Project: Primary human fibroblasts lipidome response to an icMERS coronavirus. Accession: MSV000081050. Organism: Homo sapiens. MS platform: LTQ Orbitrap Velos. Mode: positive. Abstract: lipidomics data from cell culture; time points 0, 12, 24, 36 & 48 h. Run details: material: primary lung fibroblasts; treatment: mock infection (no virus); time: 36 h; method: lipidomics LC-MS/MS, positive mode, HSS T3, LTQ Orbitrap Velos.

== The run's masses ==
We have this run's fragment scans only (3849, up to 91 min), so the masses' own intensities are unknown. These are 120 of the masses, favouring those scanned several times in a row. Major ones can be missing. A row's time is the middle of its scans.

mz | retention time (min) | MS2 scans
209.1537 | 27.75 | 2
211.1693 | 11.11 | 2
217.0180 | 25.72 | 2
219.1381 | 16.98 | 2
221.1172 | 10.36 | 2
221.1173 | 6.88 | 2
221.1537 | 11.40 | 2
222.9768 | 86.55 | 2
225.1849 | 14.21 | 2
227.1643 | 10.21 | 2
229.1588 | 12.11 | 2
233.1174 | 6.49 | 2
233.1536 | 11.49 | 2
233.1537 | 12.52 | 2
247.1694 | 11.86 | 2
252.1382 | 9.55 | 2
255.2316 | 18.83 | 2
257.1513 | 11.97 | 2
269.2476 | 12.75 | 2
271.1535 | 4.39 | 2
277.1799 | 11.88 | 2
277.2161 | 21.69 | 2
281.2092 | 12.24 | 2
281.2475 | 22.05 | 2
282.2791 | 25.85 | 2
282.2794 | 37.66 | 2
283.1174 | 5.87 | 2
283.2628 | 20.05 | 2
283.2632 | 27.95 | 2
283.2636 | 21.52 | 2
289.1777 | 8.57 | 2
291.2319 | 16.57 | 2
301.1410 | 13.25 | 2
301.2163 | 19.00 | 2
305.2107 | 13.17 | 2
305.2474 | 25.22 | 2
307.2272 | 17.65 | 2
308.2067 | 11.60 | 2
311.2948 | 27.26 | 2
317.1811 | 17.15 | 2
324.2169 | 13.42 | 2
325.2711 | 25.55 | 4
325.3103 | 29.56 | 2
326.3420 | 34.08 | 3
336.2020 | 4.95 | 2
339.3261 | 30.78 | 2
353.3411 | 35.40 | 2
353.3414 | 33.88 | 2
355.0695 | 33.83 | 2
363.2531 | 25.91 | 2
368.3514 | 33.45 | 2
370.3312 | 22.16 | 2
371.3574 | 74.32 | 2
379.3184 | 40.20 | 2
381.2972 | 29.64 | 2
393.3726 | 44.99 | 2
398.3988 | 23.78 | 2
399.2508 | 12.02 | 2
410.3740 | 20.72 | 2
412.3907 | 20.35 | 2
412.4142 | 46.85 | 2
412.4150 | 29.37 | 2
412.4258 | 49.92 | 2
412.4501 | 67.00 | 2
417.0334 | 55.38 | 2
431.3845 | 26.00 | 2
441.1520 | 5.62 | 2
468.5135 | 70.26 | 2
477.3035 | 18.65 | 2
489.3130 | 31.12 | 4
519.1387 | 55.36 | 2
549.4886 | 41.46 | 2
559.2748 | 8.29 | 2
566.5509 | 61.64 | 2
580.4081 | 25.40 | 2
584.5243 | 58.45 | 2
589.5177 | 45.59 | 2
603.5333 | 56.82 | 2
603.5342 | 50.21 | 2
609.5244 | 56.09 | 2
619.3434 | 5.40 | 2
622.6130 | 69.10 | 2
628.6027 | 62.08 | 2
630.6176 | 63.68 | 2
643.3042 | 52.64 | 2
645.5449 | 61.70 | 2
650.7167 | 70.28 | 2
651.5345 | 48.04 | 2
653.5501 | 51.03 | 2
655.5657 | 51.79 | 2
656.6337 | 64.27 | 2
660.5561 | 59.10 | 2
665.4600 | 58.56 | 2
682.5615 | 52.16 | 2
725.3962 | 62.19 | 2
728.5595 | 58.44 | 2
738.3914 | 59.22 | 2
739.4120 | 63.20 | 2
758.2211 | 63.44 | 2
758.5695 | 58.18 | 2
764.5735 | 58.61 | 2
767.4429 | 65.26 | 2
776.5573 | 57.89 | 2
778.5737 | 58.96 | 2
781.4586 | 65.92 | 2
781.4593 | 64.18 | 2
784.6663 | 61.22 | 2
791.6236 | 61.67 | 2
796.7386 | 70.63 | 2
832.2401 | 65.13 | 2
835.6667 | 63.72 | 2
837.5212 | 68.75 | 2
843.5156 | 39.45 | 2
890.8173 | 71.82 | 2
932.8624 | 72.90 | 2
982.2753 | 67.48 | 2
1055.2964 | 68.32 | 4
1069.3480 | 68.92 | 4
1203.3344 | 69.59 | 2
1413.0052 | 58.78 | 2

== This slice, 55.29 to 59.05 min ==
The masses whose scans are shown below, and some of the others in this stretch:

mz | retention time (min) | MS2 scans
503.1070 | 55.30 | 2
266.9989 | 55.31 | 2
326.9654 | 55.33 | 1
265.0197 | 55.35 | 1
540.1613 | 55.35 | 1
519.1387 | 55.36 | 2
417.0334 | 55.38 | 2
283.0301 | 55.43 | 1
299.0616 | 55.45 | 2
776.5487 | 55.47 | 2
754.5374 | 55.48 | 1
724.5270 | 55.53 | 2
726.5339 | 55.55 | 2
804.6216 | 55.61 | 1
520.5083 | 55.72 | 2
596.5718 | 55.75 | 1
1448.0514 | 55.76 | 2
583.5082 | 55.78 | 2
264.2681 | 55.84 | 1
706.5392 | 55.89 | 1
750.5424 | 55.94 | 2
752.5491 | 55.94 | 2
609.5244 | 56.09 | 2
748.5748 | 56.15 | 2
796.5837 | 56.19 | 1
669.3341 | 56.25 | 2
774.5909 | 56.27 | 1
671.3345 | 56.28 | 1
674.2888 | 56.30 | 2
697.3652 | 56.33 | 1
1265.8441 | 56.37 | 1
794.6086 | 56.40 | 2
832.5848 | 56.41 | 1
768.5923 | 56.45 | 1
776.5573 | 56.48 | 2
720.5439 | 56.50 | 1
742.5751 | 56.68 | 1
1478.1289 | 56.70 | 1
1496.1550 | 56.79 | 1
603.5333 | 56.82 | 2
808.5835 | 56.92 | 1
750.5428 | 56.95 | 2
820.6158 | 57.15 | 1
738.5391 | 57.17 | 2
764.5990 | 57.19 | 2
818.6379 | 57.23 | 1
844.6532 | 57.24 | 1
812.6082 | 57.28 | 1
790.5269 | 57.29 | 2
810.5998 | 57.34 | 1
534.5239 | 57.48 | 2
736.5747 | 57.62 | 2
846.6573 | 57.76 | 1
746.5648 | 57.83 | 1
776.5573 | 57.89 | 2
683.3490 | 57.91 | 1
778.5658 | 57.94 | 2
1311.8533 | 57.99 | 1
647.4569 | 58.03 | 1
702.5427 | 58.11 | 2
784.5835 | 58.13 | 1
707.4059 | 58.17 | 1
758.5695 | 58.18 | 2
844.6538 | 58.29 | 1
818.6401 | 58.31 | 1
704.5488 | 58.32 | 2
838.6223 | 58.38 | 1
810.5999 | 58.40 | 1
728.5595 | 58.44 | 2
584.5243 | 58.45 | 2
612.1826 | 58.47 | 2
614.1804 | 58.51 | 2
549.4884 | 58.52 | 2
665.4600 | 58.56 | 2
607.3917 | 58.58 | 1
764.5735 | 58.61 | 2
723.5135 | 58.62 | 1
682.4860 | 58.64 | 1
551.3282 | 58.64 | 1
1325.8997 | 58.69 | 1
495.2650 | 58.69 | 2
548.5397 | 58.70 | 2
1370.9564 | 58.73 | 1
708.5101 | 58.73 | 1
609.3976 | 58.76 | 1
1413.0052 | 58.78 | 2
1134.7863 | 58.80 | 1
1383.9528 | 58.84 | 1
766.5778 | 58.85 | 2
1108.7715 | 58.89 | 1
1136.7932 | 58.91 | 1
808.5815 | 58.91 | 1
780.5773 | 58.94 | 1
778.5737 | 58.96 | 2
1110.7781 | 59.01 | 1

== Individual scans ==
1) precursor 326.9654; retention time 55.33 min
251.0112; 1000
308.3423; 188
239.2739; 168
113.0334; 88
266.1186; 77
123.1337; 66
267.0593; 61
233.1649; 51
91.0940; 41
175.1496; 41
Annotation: Likely inorganic or metal-containing ion. This scan alone may not settle the call.

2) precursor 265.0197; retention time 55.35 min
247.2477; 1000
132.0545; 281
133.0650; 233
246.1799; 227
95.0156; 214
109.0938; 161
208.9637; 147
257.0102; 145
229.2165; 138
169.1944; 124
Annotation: Likely inorganic or metal-containing ion. This scan alone may not settle the call.

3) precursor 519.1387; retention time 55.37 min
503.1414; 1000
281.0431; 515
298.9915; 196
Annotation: Likely siloxane background ion. This scan alone may not settle the call.

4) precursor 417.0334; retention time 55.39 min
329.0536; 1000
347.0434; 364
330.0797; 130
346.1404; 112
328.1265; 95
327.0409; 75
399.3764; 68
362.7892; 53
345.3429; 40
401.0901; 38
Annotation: Likely inorganic or metal-containing ion. This scan alone may not settle the call.

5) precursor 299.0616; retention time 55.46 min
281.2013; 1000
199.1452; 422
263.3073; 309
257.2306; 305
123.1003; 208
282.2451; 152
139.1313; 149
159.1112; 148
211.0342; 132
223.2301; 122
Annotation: Ion formula probably C12H16N2O3PS+. This scan alone may not settle the call. Some main peaks are unassigned, so the spectrum may be mixed.

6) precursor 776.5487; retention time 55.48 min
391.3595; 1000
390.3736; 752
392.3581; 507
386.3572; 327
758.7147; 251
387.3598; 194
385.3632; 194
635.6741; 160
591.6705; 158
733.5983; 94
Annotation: Ion formula probably C45H77NO7P+. What was isolated is the M+2 isotope of that ion.

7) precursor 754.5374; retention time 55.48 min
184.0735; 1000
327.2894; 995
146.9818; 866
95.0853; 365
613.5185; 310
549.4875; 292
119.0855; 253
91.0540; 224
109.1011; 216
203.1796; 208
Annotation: Composition C42H77NO8P+; not identified further. Likely class: Glycerophospholipids.
Annotated peaks:
  m/z 91.0540 C7H7+
  m/z 95.0853 C7H11+
  m/z 109.1011 C8H13+
  m/z 119.0855 C9H11+
  m/z 184.0735 C5H15NO4P+
  m/z 203.1796 C15H23+
  m/z 327.2894 C20H39O3+
  m/z 549.4875 C35H65O4+
  m/z 613.5185 C40H69O4+

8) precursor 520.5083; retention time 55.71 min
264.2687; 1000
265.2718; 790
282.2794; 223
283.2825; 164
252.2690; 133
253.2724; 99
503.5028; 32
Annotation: Lipid: Cer 18:1;O2/16:0 (C34H67NO3, [M+H-H2O]+). Double-bond positions are not determined.
Annotated peaks:
  m/z 252.2690 C17H34N+
  m/z 264.2687 C18H34N+
  m/z 282.2794 C18H36NO+

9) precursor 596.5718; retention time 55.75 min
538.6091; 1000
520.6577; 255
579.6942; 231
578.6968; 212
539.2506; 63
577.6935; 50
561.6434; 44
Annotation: Likely inorganic or metal-containing ion.

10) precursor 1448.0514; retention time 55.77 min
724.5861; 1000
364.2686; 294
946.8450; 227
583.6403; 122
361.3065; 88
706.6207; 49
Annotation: Ion formula probably C82H149N2O14P2+. This ion alone may not settle the call. Some main peaks are unassigned, so the spectrum may be mixed.

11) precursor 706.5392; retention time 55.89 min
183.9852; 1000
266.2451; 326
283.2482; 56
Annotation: Ion formula probably C38H77NO8P+. This scan alone may not settle the call. Some main peaks are unassigned, so the spectrum may be mixed.

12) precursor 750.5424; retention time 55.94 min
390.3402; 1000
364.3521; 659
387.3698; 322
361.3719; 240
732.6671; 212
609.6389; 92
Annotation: Composition C43H77NO7P+; not identified further. This scan alone may not settle the call.

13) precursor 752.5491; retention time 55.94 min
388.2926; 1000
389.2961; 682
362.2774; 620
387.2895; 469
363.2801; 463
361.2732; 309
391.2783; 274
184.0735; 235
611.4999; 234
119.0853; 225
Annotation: Ion formula probably C43H77NO7P+. What was isolated is the M+2 isotope of that ion.

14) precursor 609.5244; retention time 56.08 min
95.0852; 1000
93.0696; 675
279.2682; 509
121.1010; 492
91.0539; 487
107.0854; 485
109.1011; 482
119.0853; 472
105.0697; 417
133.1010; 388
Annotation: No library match. Formula candidates: C41H69O3+ 0.86. Top candidate: [M+H]+ of C41H68O3. If C41H69O3+: fragment formulas: 279.2682 C19H35O+, 133.1010 C10H13+, 121.1010 C9H13+, 119.0853 C9H11+, 109.1011 C8H13+, 107.0854 C8H11+, 105.0697 C8H9+, 95.0852 C7H11+, 93.0696 C7H9+, 91.0539 C7H7+.

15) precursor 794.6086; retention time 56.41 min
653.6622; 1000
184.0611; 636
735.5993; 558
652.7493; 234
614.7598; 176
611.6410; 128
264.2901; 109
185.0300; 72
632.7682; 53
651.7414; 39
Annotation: Composition C46H85NO7P+; not identified further. This scan alone may not settle the call. Some main peaks are unassigned, so the spectrum may be mixed.

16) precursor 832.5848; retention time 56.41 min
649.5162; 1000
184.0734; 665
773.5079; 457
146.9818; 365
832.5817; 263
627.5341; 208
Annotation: C46H84NNaO8P+; most likely C46H84NO8P as [M+Na]+. No structure assigned.
Annotated peaks:
  m/z 146.9818 C2H5NaO4P+
  m/z 773.5079 C43H75NaO8P+ loss of C3H9N
  m/z 832.5817 C46H84NNaO8P+ (precursor)

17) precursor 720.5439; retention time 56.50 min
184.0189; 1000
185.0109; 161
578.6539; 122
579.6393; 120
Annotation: Ion formula probably C39H77NO8P+. What was isolated is the M+2 isotope of that ion.

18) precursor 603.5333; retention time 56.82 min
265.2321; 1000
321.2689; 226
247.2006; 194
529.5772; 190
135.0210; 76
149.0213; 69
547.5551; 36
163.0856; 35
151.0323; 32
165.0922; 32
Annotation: Composition C39H71O4+; not identified further. This scan alone may not settle the call. Some main peaks are unassigned, so the spectrum may be mixed.

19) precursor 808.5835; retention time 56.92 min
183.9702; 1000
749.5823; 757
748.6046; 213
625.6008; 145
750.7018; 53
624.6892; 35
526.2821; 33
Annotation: Ion formula probably C46H83NO8P+.

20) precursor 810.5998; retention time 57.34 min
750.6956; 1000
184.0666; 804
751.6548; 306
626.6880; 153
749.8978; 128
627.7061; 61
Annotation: Ion formula probably C46H85NO8P+. This scan alone may not settle the call. Some main peaks are unassigned, so the spectrum may be mixed.

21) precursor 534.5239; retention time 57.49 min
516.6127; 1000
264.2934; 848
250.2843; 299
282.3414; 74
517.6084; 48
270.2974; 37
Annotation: Composition C35H68NO2+; not identified further. This scan alone may not settle the call. Some main peaks are unassigned, so the spectrum may be mixed.

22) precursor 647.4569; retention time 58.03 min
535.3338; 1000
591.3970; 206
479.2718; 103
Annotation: [M+H]+ of C42H63O3P; probably Irgafos 168, CC(C)(C)c1ccc(OP(Oc2ccc(C(C)(C)C)cc2C(C)(C)C)Oc2ccc(C(C)(C)C)cc2C(C)(C)C)c(C(C)(C)C)c1 or a near isomer.
Candidates for C42H63O3P [M+H]+, with the chance of each:
  Irgafos 168, CC(C)(C)c1ccc(OP(Oc2ccc(C(C)(C)C)cc2C(C)(C)C)Oc2ccc(C(C)(C)C)cc2C(C)(C)C)c(C(C)(C)C)c1 41%
  not listed 59%
Annotated peaks:
  m/z 479.2718 C30H40O3P+
  m/z 535.3338 C34H48O3P+
  m/z 591.3970 C38H56O3P+ loss of C4H8

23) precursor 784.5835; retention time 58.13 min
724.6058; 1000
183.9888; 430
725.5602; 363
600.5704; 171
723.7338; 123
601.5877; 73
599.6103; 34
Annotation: Ion formula probably C44H83NO8P+.

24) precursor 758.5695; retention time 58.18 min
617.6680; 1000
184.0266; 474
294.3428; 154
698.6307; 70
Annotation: Ion formula probably C42H81NO8P+. This scan alone may not settle the call. Some main peaks are unassigned, so the spectrum may be mixed.

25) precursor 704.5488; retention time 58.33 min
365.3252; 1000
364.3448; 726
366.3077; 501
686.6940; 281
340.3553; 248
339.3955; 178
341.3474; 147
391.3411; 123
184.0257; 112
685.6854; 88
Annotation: Ion formula probably C39H77NO7P+. What was isolated is the M+2 isotope of that ion.

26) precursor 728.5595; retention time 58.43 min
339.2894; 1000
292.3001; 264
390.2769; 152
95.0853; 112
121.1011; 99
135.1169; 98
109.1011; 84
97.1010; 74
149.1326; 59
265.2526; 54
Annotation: C41H79NO7P+; most likely C41H78NO7P as [M+H]+. No structure assigned.
Annotated peaks:
  m/z 95.0853 C7H11+
  m/z 97.1010 C7H13+
  m/z 109.1011 C8H13+
  m/z 121.1011 C9H13+
  m/z 135.1169 C10H15+
  m/z 149.1326 C11H17+
  m/z 265.2526 C18H33O+
  m/z 292.3001 C20H38N+
  m/z 339.2894 C21H39O3+
  m/z 390.2769 C20H41NO4P+

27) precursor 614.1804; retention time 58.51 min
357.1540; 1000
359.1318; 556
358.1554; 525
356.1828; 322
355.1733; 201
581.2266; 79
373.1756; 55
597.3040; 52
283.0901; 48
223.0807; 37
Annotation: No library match. Formula candidates: C29H32N3O10S+ 0.10.

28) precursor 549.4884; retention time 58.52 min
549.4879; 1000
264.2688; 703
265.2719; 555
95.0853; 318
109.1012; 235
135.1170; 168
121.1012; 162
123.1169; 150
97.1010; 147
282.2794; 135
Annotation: Ion formula probably C35H65O4+. This scan alone may not settle the call.

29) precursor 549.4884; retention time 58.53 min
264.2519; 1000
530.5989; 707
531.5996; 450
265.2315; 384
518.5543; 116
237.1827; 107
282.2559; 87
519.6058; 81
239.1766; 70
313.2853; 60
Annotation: Ion formula probably C35H65O4+. This scan alone may not settle the call. Some main peaks are unassigned, so the spectrum may be mixed.

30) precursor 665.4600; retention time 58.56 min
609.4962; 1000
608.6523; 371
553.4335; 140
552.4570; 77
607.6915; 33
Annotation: Ion formula probably C42H64O4P+. What was isolated is the M+2 isotope of that ion.

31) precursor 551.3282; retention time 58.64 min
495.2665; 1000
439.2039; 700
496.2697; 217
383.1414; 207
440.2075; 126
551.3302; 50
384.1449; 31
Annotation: C34H48O4P+; most likely C34H47O4P as [M+H]+. No structure assigned.
Candidates for C34H47O4P [M+H]+, with the chance of each:
  bis(2,4-ditert-butylphenyl) phenyl phosphate, CC(C)(C)c1ccc(OP(=O)(Oc2ccccc2)Oc2ccc(C(C)(C)C)cc2C(C)(C)C)c(C(C)(C)C)c1 19%
  CC(C)(C)c1ccc(OP(=O)(Oc2ccc(C(C)(C)C)cc2)Oc2ccc(C(C)(C)C)cc2C(C)(C)C)cc1 (in silico) 3%
  not listed 78%
Annotated peaks:
  m/z 383.1414 C22H24O4P+
  m/z 439.2039 C26H32O4P+
  m/z 495.2665 C30H40O4P+ loss of C4H8
  m/z 551.3302 C34H48O4P+ (precursor)

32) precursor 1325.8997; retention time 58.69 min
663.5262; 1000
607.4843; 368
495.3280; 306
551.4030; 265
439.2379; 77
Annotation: Ion formula probably C84H127O8P2+. This ion alone may not settle the call. Some main peaks are unassigned, so the spectrum may be mixed.

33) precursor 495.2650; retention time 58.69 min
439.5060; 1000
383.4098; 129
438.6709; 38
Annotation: Composition C30H40O4P+; not identified further. This scan alone may not settle the call. Some main peaks are unassigned, so the spectrum may be mixed.

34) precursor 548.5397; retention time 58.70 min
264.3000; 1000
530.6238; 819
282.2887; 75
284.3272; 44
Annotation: Composition C36H70NO2+; not identified further. This scan alone may not settle the call. Some main peaks are unassigned, so the spectrum may be mixed.

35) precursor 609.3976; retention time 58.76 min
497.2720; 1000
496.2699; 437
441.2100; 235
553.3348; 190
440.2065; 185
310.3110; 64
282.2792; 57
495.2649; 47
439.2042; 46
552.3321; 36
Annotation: Ion formula probably C38H56O4P+. What was isolated is the M+2 isotope of that ion.

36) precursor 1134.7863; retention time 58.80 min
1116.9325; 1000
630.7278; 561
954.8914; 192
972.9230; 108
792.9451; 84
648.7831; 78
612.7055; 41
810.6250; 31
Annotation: Ion formula probably C60H112NO18+. This scan alone may not settle the call. Some main peaks are unassigned, so the spectrum may be mixed.

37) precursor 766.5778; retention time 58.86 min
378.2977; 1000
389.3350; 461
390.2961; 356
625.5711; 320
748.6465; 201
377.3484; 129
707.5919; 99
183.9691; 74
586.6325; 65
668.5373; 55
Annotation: Composition C44H81NO7P+; not identified further. This scan alone may not settle the call.

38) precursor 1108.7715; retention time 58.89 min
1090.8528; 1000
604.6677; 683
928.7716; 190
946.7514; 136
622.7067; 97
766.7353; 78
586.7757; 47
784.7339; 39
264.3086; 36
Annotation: Ion formula probably C58H110NO18+. This scan alone may not settle the call. Some main peaks are unassigned, so the spectrum may be mixed.

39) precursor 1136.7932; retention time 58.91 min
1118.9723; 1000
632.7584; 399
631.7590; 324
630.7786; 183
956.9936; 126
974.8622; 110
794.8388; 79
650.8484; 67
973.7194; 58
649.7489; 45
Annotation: Ion formula probably C60H112NO18+. What was isolated is the M+2 isotope of that ion.

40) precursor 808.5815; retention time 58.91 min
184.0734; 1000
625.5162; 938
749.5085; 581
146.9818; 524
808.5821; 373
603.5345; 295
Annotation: Ion formula probably C44H84NNaO8P+. Likely class: Glycerophospholipids. This scan alone may not settle the call.
Annotated peaks:
  m/z 146.9818 C2H5NaO4P+
  m/z 749.5085 C41H75NaO8P+ loss of C3H9N
  m/z 808.5821 C44H84NNaO8P+ (precursor)

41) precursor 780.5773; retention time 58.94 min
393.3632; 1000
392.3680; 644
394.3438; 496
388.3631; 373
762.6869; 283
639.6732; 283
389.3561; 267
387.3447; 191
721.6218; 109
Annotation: Ion formula probably C45H81NO7P+. What was isolated is the M+2 isotope of that ion.

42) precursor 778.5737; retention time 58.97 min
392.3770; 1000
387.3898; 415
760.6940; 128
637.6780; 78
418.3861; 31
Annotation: Composition C45H81NO7P+; not identified further. This scan alone may not settle the call. Some main peaks are unassigned, so the spectrum may be mixed.

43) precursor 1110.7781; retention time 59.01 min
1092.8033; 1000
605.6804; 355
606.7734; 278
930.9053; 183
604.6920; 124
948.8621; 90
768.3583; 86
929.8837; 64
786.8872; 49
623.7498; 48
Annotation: Ion formula probably C58H110NO18+. What was isolated is the M+2 isotope of that ion.

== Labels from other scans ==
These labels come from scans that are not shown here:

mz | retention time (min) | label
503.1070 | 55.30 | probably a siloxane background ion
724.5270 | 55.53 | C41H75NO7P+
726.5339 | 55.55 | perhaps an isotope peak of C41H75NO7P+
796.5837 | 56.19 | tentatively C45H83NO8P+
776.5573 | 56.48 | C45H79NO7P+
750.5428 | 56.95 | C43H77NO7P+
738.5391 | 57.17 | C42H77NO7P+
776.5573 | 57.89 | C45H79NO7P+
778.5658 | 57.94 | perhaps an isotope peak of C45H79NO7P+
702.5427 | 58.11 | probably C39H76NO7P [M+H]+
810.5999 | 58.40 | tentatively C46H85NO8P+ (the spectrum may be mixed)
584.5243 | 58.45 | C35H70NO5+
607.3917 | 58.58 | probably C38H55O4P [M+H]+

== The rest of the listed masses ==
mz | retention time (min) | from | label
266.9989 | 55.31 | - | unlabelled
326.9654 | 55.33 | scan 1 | probably an inorganic or metal-containing ion
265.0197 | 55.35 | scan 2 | probably an inorganic or metal-containing ion
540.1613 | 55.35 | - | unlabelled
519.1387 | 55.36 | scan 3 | probably a siloxane background ion
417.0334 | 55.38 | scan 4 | probably an inorganic or metal-containing ion
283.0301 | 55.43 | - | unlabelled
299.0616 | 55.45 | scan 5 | tentatively C12H16N2O3PS+ (the spectrum may be mixed)
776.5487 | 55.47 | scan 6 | perhaps an isotope peak of C45H77NO7P+
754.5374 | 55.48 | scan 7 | C42H77NO8P+
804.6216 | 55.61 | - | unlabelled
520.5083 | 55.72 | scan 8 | Cer 18:1;O2/16:0, C34H67NO3 [M+H-H2O]+
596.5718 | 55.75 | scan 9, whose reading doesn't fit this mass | unlabelled
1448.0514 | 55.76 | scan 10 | tentatively C82H149N2O14P2+ (the spectrum may be mixed)
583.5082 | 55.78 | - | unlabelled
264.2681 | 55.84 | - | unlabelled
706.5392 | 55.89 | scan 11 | tentatively C38H77NO8P+ (the spectrum may be mixed)
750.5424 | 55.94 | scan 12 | probably C43H77NO7P+
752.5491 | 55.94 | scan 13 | perhaps an isotope peak of C43H77NO7P+
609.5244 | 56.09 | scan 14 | unlabelled
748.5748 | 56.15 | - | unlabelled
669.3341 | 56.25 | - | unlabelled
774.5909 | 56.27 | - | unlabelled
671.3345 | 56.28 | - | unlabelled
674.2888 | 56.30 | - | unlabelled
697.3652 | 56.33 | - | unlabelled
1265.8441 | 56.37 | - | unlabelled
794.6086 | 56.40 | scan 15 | probably C46H85NO7P+ (the spectrum may be mixed)
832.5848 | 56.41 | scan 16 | probably C46H84NO8P [M+Na]+
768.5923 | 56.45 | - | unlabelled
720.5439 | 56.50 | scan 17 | perhaps an isotope peak of C39H77NO8P+
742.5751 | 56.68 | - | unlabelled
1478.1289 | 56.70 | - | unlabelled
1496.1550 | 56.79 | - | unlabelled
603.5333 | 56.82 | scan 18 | probably C39H71O4+ (the spectrum may be mixed)
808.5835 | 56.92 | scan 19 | tentatively C46H83NO8P+
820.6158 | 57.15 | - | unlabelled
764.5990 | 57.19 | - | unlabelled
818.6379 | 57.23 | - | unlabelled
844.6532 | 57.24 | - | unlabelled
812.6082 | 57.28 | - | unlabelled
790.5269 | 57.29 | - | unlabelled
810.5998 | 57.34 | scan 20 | tentatively C46H85NO8P+ (the spectrum may be mixed)
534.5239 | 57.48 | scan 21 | probably C35H68NO2+ (the spectrum may be mixed)
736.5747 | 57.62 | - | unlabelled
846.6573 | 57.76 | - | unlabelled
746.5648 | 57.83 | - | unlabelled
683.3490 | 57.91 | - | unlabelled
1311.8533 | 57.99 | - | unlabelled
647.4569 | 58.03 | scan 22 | likely Irgafos 168 or an isomer, C42H63O3P [M+H]+, usually a lab contaminant
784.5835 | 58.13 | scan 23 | tentatively C44H83NO8P+
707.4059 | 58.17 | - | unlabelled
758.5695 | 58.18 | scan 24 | tentatively C42H81NO8P+ (the spectrum may be mixed)
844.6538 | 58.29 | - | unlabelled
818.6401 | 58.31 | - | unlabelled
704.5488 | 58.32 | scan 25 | perhaps an isotope peak of C39H77NO7P+
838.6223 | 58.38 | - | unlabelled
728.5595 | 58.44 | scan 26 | probably C41H78NO7P [M+H]+
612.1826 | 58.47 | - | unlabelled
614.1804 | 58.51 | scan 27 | unlabelled
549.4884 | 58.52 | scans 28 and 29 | tentatively C35H65O4+
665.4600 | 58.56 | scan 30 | perhaps an isotope peak of C42H64O4P+
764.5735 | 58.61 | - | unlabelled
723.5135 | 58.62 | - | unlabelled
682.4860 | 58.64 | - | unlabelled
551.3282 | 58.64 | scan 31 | probably C34H47O4P [M+H]+
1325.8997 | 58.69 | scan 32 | tentatively C84H127O8P2+ (the spectrum may be mixed)
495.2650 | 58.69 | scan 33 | probably C30H40O4P+ (the spectrum may be mixed)
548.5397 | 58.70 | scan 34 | probably C36H70NO2+ (the spectrum may be mixed)
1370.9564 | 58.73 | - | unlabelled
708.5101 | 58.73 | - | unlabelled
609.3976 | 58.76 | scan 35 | perhaps an isotope peak of C38H56O4P+
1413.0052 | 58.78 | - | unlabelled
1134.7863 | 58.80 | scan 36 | tentatively C60H112NO18+ (the spectrum may be mixed)
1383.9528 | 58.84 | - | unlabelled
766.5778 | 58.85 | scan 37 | probably C44H81NO7P+
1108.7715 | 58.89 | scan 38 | tentatively C58H110NO18+ (the spectrum may be mixed)
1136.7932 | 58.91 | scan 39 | perhaps an isotope peak of C60H112NO18+
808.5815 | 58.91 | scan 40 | tentatively C44H84NNaO8P+
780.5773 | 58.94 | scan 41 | perhaps an isotope peak of C45H81NO7P+
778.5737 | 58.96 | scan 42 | probably C45H81NO7P+ (the spectrum may be mixed)
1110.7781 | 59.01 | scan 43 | perhaps an isotope peak of C58H110NO18+